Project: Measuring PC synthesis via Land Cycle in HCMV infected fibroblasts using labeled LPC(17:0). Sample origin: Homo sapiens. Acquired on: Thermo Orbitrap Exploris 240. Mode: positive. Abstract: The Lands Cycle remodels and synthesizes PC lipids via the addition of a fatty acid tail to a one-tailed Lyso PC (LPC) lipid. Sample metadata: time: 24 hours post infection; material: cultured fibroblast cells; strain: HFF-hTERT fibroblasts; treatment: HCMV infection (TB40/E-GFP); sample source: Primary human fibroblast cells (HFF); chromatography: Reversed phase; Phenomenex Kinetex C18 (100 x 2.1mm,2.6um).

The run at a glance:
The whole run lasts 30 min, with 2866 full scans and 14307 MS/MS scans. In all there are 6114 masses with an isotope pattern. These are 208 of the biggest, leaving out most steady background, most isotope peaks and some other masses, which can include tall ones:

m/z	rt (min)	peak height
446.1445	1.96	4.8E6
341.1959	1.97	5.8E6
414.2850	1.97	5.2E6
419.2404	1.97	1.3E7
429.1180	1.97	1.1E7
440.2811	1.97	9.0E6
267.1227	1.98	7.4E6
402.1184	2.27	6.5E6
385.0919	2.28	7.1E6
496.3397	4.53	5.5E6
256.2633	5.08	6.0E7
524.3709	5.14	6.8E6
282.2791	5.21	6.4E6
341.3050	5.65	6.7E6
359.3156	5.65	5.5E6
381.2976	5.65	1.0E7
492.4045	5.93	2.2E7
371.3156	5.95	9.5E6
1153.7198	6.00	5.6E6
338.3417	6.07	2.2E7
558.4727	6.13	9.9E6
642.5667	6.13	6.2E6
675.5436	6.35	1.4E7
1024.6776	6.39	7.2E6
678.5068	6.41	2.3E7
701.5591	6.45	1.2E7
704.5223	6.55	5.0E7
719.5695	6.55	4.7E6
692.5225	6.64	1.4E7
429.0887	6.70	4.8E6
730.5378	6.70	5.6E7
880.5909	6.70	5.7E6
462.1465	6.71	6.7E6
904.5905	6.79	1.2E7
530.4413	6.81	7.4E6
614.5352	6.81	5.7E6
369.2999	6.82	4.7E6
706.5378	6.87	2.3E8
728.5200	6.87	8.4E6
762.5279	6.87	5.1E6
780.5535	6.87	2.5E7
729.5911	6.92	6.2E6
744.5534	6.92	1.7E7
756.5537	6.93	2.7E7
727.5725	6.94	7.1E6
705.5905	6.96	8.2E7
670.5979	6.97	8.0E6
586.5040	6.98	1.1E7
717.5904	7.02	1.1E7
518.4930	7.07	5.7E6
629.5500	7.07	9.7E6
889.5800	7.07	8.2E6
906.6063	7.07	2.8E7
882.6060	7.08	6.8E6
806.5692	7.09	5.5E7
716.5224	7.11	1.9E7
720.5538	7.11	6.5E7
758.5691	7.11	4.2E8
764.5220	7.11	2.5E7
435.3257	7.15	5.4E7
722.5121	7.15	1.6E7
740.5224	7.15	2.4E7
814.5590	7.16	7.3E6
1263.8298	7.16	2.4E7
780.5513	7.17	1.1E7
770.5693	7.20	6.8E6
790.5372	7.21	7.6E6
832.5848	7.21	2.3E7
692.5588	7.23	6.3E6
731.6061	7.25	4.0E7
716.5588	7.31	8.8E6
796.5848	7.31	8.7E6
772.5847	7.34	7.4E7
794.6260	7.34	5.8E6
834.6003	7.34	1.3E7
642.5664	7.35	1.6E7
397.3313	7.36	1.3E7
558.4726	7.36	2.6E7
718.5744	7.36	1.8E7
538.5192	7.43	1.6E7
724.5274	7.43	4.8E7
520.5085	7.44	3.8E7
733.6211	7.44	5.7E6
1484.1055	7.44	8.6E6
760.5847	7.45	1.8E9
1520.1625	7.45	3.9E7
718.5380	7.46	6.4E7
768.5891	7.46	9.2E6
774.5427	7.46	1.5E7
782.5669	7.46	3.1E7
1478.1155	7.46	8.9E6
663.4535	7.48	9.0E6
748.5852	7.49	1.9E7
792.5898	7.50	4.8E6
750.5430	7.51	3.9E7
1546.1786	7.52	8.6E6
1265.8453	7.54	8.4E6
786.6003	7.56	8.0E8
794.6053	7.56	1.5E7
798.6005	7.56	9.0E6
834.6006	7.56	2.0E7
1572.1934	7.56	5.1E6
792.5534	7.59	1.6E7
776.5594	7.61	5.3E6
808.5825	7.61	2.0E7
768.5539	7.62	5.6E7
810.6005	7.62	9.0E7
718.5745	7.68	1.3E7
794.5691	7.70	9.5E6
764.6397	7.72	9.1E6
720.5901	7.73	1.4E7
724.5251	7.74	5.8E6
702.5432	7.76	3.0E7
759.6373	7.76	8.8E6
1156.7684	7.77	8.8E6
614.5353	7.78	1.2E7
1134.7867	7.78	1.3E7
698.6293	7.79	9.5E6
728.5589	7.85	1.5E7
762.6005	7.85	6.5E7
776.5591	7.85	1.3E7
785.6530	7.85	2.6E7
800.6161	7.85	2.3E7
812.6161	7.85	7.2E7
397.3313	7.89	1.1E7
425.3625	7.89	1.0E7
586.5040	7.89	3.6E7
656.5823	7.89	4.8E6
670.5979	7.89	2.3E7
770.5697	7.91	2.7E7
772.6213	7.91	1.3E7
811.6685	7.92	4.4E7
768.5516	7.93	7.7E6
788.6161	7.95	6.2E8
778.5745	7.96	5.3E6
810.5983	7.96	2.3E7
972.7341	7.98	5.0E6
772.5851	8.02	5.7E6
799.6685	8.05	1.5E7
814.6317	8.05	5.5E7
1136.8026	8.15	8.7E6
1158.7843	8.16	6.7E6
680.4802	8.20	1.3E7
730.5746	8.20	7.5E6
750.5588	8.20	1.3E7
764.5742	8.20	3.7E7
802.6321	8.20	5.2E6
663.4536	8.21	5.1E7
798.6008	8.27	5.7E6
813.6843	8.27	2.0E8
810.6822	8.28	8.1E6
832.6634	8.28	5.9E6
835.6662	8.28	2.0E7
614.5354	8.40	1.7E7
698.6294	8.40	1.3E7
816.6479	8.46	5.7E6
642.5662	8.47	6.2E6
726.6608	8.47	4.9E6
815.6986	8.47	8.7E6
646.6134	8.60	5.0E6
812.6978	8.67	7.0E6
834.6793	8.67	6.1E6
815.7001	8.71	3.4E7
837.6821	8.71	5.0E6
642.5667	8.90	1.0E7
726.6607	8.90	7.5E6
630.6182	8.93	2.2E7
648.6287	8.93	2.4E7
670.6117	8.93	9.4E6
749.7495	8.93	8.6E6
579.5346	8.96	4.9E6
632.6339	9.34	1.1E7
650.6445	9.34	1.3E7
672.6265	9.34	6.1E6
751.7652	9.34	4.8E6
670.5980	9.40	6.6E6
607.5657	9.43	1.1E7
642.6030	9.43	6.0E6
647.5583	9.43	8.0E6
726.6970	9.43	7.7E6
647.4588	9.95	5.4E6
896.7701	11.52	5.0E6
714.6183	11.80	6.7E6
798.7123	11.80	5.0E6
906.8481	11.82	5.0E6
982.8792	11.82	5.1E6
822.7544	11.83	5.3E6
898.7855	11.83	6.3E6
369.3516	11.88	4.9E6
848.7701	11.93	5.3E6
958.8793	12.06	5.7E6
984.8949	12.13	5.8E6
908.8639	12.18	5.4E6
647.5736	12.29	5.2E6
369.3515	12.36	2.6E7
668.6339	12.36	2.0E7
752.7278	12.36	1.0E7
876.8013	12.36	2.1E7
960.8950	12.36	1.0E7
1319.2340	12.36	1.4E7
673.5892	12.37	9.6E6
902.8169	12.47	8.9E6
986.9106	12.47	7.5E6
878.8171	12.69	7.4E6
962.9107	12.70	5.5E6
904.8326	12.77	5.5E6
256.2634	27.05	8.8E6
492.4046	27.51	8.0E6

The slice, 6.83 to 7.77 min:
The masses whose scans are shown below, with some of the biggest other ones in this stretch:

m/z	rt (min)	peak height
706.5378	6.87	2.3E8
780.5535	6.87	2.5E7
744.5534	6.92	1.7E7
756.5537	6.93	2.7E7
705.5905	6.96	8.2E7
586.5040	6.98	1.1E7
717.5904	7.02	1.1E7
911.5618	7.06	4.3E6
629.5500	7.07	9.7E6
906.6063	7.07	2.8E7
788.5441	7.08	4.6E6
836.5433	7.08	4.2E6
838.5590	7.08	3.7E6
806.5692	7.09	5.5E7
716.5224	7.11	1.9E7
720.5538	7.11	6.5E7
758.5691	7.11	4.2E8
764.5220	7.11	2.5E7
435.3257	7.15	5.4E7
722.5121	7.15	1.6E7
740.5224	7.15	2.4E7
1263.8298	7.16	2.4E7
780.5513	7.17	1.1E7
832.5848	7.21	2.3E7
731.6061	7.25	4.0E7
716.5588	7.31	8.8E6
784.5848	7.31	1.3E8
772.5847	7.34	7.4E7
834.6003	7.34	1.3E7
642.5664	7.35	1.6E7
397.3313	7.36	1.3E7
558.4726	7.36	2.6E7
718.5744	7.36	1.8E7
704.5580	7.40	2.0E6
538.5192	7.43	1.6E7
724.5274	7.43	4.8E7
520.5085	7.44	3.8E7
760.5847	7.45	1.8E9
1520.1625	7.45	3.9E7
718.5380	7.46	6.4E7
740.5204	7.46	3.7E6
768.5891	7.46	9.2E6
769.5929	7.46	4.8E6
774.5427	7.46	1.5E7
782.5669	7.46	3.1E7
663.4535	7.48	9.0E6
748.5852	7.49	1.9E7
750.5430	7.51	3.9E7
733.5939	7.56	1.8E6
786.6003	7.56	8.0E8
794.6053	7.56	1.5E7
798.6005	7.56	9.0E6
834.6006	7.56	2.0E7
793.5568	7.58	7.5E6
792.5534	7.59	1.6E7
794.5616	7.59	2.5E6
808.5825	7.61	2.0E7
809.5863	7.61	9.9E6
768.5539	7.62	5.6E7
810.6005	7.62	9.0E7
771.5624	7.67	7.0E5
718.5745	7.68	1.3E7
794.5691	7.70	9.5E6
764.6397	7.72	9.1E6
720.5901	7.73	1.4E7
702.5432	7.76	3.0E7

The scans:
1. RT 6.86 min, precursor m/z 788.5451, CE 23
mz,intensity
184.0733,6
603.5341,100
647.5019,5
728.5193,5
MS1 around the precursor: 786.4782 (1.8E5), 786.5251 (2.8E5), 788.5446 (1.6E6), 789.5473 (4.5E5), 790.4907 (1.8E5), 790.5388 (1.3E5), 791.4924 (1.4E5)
Lipid: PS 36:2 (C42H78NO10P, [M+H]+).
Annotated peaks:
603.5341 C39H71O4+
647.5019 C36H72O7P+

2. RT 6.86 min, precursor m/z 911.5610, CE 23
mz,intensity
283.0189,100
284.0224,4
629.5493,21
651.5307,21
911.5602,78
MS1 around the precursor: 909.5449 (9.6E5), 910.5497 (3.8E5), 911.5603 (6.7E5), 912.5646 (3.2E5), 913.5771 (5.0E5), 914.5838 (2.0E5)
Lipid PI 38:3 (C47H85O13P, [M+Na]+); chains and positions are not fixed.
Annotated peaks:
283.0189 C6H13NaO9P+
911.5602 precursor

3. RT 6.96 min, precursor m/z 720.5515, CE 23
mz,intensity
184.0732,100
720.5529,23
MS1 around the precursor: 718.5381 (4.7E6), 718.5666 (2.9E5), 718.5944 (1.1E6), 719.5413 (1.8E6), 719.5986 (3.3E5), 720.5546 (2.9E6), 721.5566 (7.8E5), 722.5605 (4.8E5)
Lipid PC 31:0 (C39H78NO8P, [M+H]+); chains and positions are not fixed.
Annotated peaks:
184.0732 C5H15NO4P+
720.5529 precursor

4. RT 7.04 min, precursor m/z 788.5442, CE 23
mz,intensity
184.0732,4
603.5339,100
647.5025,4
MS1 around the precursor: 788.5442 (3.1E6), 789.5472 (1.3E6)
[M+H]+ of PS 36:2, C42H78NO10P (rule-based lipid annotation).
Annotated peaks:
603.5339 C39H71O4+
647.5025 C36H72O7P+

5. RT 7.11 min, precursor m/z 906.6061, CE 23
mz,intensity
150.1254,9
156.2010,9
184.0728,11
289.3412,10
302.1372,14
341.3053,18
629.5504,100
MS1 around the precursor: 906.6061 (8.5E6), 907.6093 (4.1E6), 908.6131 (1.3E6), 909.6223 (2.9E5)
This mass peaks at the same time as that of scan 2, and the two masses fit one molecule, C47H85O13P, as [M+Na]+ there and [M+NH4]+ here. Lipid: PI 38:3 (C47H85O13P, [M+NH4]+).
Annotated peaks:
341.3053 C21H41O3+
629.5504 C41H73O4+

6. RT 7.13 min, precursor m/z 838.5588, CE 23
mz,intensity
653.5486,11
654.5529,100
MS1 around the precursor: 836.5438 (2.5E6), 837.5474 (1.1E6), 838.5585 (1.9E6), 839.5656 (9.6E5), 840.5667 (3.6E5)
Ion formula C46H81NO10P+; adduct and structure open.

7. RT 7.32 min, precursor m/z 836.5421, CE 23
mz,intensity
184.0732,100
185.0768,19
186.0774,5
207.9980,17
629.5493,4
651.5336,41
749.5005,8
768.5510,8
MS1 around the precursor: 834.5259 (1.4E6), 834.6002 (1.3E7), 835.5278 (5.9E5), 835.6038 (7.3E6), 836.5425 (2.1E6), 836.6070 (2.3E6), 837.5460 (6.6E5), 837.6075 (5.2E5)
Likely formula C46H78NO10P ([M+H]+, ion C46H79NO10P+). Likely class: Glycerophospholipids. The spectrum may be mixed.
Annotated peaks:
184.0732 C5H15NO4P+
629.5493 C41H73O4+

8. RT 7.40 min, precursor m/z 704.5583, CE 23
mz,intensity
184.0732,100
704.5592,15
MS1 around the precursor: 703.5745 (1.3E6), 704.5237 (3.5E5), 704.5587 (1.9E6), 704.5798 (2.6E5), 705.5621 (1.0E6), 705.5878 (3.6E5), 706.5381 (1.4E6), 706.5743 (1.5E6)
Likely the lipid PC O-31:1 (C39H78NO7P, [M+H]+).
Annotated peaks:
184.0732 C5H15NO4P+
704.5592 precursor

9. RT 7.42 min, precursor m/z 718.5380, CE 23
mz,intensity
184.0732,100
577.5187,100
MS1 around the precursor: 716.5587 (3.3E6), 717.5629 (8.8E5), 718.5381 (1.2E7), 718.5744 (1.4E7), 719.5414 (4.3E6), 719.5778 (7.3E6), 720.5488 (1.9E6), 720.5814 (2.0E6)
Ion formula probably C39H77NO8P+. Likely class: Glycerophospholipids. The spectrum may be mixed.
Annotated peaks:
184.0732 C5H15NO4P+
577.5187 C37H69O4+

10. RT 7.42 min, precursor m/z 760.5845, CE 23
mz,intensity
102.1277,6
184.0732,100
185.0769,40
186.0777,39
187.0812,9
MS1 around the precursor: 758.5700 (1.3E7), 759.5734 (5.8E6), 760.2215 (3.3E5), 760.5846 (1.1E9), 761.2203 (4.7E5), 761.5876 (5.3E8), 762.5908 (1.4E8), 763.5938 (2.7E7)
Fragments are those of a phosphatidylcholine. Mass fits PC 34:1, C42H82NO8P, as [M+H]+.
Annotated peaks:
102.1277 C6H16N+
184.0732 C5H15NO4P+

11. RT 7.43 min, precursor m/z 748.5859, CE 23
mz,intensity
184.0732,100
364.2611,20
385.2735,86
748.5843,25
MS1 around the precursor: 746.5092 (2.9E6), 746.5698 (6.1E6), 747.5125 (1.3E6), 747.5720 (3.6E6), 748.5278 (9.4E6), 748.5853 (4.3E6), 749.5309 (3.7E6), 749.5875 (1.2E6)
Lipid PC 33:0 (C41H82NO8P, [M+H]+); chains and positions are not fixed.
Annotated peaks:
184.0732 C5H15NO4P+
364.2611 C18H39NO4P+
385.2735 C25H37O3+
748.5843 precursor

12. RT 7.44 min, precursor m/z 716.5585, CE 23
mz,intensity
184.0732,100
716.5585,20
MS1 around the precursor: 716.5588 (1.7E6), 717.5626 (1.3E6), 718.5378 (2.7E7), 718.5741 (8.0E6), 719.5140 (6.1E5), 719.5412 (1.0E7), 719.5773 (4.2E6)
Likely formula C40H78NO7P ([M+H]+, ion C40H79NO7P+).
Annotated peaks:
184.0732 C5H15NO4P+
716.5585 precursor

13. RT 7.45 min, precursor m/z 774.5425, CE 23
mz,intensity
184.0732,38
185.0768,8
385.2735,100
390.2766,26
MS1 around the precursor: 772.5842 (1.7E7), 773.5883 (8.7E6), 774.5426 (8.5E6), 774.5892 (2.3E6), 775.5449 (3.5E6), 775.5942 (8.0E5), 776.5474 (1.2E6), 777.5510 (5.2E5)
Ion formula C45H77NO7P+; adduct and structure open. Likely class: Glycerophospholipids.
Annotated peaks:
184.0732 C5H15NO4P+
385.2735 C25H37O3+
390.2766 C20H41NO4P+

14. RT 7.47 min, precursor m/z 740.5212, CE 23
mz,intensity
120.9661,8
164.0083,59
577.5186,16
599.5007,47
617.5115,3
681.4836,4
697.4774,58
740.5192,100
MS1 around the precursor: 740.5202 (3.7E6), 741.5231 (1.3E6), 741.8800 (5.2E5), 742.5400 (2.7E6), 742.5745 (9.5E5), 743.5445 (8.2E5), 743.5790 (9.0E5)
Likely the lipid PE 34:1 (C39H76NO8P, [M+Na]+). Another ion of the same compound would help confirm this.
Annotated peaks:
164.0083 C2H8NNaO4P+
577.5186 C37H69O4+
599.5007 C37H68NaO4+
617.5115 C37H70NaO5+
697.4774 C37H71NaO8P+ (loss of C2H5N)
740.5192 precursor

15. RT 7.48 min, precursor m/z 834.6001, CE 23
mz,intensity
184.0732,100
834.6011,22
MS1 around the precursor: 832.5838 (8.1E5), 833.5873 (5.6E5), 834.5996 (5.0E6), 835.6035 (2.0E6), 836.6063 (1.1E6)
Likely formula C48H84NO8P ([M+H]+, ion C48H85NO8P+). Likely class: Glycerophospholipids.
Annotated peaks:
184.0732 C5H15NO4P+
834.6011 precursor

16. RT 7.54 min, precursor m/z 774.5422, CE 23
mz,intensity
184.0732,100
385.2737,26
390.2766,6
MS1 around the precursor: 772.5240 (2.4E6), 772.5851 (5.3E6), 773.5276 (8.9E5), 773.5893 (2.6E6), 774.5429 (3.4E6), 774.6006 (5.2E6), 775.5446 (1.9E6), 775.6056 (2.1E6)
Ion formula C45H77NO7P+; adduct and structure open. Likely class: Glycerophospholipids.
Annotated peaks:
184.0732 C5H15NO4P+
385.2737 C25H37O3+
390.2766 C20H41NO4P+

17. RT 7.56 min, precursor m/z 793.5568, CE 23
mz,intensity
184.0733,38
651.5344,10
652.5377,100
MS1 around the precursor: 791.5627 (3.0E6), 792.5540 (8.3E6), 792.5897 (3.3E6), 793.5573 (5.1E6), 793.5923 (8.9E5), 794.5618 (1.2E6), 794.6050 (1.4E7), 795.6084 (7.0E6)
Ion formula C45H79NO8P+; adduct and structure open. The selected precursor is its M+1 isotope peak.

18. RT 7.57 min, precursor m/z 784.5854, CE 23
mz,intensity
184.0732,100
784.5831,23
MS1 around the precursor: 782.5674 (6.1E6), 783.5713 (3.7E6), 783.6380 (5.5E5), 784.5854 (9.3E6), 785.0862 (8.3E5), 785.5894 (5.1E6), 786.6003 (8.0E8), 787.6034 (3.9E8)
Likely formula C44H82NO8P ([M+H]+, ion C44H83NO8P+). Likely class: Glycerophospholipids.
Annotated peaks:
184.0732 C5H15NO4P+
784.5831 precursor

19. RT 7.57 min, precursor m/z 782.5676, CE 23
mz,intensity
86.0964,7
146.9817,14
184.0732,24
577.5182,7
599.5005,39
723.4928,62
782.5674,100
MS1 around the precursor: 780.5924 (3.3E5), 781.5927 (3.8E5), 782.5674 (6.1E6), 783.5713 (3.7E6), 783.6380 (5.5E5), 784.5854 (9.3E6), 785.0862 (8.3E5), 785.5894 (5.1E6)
Appears at about the same time as scan 10, and together they fit one molecule, C42H82NO8P, as [M+H]+ there and [M+Na]+ here. Lipid PC 34:1 (C42H82NO8P, [M+Na]+); chains and positions are not fixed.
Annotated peaks:
86.0964 C5H12N+
146.9817 C2H5NaO4P+
577.5182 C37H69O4+
599.5005 C37H68NaO4+
723.4928 C39H73NaO8P+ (loss of C3H9N)
782.5674 precursor

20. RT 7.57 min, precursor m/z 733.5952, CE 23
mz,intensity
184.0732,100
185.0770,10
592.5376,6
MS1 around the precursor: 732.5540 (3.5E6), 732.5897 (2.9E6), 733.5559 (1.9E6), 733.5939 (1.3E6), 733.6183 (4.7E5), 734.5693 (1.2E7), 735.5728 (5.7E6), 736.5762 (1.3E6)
Lipid PC O-33:1 (C41H82NO7P, [M+H]+); chains and positions are not fixed. The selected precursor is its M+1 isotope peak. The spectrum may be mixed.

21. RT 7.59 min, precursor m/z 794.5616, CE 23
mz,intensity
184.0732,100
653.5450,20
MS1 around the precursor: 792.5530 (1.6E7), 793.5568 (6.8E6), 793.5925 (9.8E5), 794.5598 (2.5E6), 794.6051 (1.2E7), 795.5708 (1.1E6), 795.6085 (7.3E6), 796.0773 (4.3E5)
Ion formula probably C45H79NO8P+. The selected precursor is its M+2 isotope peak. The spectrum may be mixed.

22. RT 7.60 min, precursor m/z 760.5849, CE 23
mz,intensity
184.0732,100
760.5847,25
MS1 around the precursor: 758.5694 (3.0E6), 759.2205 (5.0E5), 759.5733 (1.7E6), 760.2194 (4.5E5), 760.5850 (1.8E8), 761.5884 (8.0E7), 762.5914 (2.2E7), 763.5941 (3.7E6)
Lipid PC 34:1 (C42H82NO8P, [M+H]+); chains and positions are not fixed. A better scan would help confirm this.
Annotated peaks:
184.0732 C5H15NO4P+
760.5847 precursor

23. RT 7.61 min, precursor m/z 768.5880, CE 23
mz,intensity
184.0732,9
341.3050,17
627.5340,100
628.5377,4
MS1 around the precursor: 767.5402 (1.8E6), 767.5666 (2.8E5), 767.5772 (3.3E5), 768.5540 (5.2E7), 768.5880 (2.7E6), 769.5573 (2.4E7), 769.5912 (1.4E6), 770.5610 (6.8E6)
Ion formula probably C44H83NO7P+. Likely class: Glycerophospholipids. A better scan would help confirm this. The spectrum may be mixed.
Annotated peaks:
184.0732 C5H15NO4P+
341.3050 C21H41O3+
627.5340 C41H71O4+

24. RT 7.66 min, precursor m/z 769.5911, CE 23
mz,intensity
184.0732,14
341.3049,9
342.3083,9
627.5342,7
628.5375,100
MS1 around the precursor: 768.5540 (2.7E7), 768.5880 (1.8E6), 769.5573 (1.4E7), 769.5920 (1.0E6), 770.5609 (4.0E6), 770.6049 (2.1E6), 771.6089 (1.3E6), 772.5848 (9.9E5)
Ion formula probably C44H83NO7P+. The selected precursor is its M+1 isotope peak. The spectrum may be mixed.

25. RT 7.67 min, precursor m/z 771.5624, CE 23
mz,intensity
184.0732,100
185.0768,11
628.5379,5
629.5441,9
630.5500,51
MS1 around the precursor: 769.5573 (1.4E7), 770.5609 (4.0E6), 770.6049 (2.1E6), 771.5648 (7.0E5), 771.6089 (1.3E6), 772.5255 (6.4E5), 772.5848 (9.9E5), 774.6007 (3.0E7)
Ion formula probably C42H80N2O8P+. The spectrum may be mixed.
Annotated peaks:
184.0732 C5H15NO4P+

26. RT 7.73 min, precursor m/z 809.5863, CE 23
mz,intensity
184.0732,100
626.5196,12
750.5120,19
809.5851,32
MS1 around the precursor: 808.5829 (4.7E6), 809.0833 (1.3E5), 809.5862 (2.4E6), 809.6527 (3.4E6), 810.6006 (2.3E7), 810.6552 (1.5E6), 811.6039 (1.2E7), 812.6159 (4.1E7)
Ion formula probably C44H84NNaO8P+. Likely class: Glycerophospholipids. The selected precursor is its M+1 isotope peak. The spectrum may be mixed.

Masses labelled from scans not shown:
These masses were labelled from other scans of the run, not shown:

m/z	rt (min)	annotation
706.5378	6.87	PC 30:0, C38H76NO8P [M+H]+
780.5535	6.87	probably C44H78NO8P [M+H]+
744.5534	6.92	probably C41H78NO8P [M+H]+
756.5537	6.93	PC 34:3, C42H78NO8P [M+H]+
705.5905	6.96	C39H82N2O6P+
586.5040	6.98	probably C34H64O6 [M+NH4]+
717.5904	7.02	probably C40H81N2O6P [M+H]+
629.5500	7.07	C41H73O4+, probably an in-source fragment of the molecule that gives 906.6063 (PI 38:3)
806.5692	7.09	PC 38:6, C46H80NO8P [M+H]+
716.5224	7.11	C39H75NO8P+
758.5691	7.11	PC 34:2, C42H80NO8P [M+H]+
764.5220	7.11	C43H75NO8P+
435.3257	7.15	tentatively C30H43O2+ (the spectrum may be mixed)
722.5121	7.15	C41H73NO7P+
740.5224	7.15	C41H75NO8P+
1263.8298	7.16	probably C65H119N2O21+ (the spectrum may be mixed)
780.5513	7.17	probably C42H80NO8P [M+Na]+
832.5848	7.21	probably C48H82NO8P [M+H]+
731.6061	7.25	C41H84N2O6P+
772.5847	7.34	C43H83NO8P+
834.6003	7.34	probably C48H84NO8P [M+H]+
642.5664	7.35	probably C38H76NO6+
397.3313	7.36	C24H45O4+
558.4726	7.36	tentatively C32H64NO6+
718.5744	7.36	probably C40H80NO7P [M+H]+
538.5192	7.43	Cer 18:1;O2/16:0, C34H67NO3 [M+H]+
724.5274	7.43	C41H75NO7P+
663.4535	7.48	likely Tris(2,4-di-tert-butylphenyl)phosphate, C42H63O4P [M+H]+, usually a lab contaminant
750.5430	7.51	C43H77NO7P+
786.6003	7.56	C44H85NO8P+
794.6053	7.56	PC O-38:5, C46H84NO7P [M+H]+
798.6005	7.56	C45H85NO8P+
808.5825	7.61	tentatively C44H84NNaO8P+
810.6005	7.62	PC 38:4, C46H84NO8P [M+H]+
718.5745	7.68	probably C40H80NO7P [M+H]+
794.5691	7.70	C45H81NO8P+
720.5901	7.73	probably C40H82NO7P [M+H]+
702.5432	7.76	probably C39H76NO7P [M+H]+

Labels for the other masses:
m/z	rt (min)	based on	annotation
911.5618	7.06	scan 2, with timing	probably [M+Na]+ of the molecule that gives 906.6063 (PI 38:3)
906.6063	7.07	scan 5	PI 38:3, C47H85O13P [M+NH4]+
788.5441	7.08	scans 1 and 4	PS 36:2, C42H78NO10P [M+H]+
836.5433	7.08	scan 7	probably C46H78NO10P [M+H]+ (the spectrum may be mixed)
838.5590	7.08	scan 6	probably C46H81NO10P+
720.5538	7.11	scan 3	PC 31:0, C39H78NO8P [M+H]+
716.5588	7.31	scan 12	probably C40H78NO7P [M+H]+
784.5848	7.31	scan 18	probably C44H82NO8P [M+H]+
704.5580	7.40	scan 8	likely PC O-31:1, C39H78NO7P [M+H]+
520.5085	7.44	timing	probably [M+H-H2O]+ of the molecule that gives 538.5192 (Cer 18:1;O2/16:0)
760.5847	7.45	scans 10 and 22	PC 34:1, C42H82NO8P [M+H]+
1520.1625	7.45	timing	probably [2M+H]+ of the molecule that gives 760.5847 (PC 34:1)
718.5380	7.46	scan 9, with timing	probably [M+H]+ of the molecule that gives 740.5204 (likely PE 34:1)
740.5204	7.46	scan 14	likely PE 34:1, C39H76NO8P [M+Na]+
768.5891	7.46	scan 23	tentatively C44H83NO7P+ (the spectrum may be mixed)
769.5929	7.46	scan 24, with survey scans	probably an isotope peak of 768.5891
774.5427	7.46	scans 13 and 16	C45H77NO7P+
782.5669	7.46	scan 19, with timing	probably [M+Na]+ of the molecule that gives 760.5847 (PC 34:1)
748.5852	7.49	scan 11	PC 33:0, C41H82NO8P [M+H]+
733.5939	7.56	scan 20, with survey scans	probably an isotope peak of 732.5893
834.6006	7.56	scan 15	probably C48H84NO8P [M+H]+
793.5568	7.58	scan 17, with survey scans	probably an isotope peak of 792.5534
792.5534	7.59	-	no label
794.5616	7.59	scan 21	perhaps an isotope peak of C45H79NO8P+
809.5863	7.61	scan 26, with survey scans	probably an isotope peak of 808.5825
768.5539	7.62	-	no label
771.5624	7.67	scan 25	tentatively C42H80N2O8P+ (the spectrum may be mixed)
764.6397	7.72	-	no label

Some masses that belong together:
- At 7.07 min, 3 masses probably come from one molecule, PI 38:3 (C47H85O13P): 906.6063 [M+NH4]+, 911.5618 [M+Na]+ and 629.5500 fragment.
- At 7.43 min, 2 masses probably come from one molecule, Cer 18:1;O2/16:0 (C34H67NO3): 538.5192 [M+H]+ and 520.5085 [M+H-H2O]+.
- At 7.45 min, 3 masses probably come from one molecule, PC 34:1 (C42H82NO8P): 760.5847 [M+H]+, 782.5669 [M+Na]+ and 1520.1625 [2M+H]+.
- At 7.46 min, 2 masses probably come from one molecule, likely PE 34:1 (C39H76NO8P): 740.5204 [M+Na]+ and 718.5380 [M+H]+.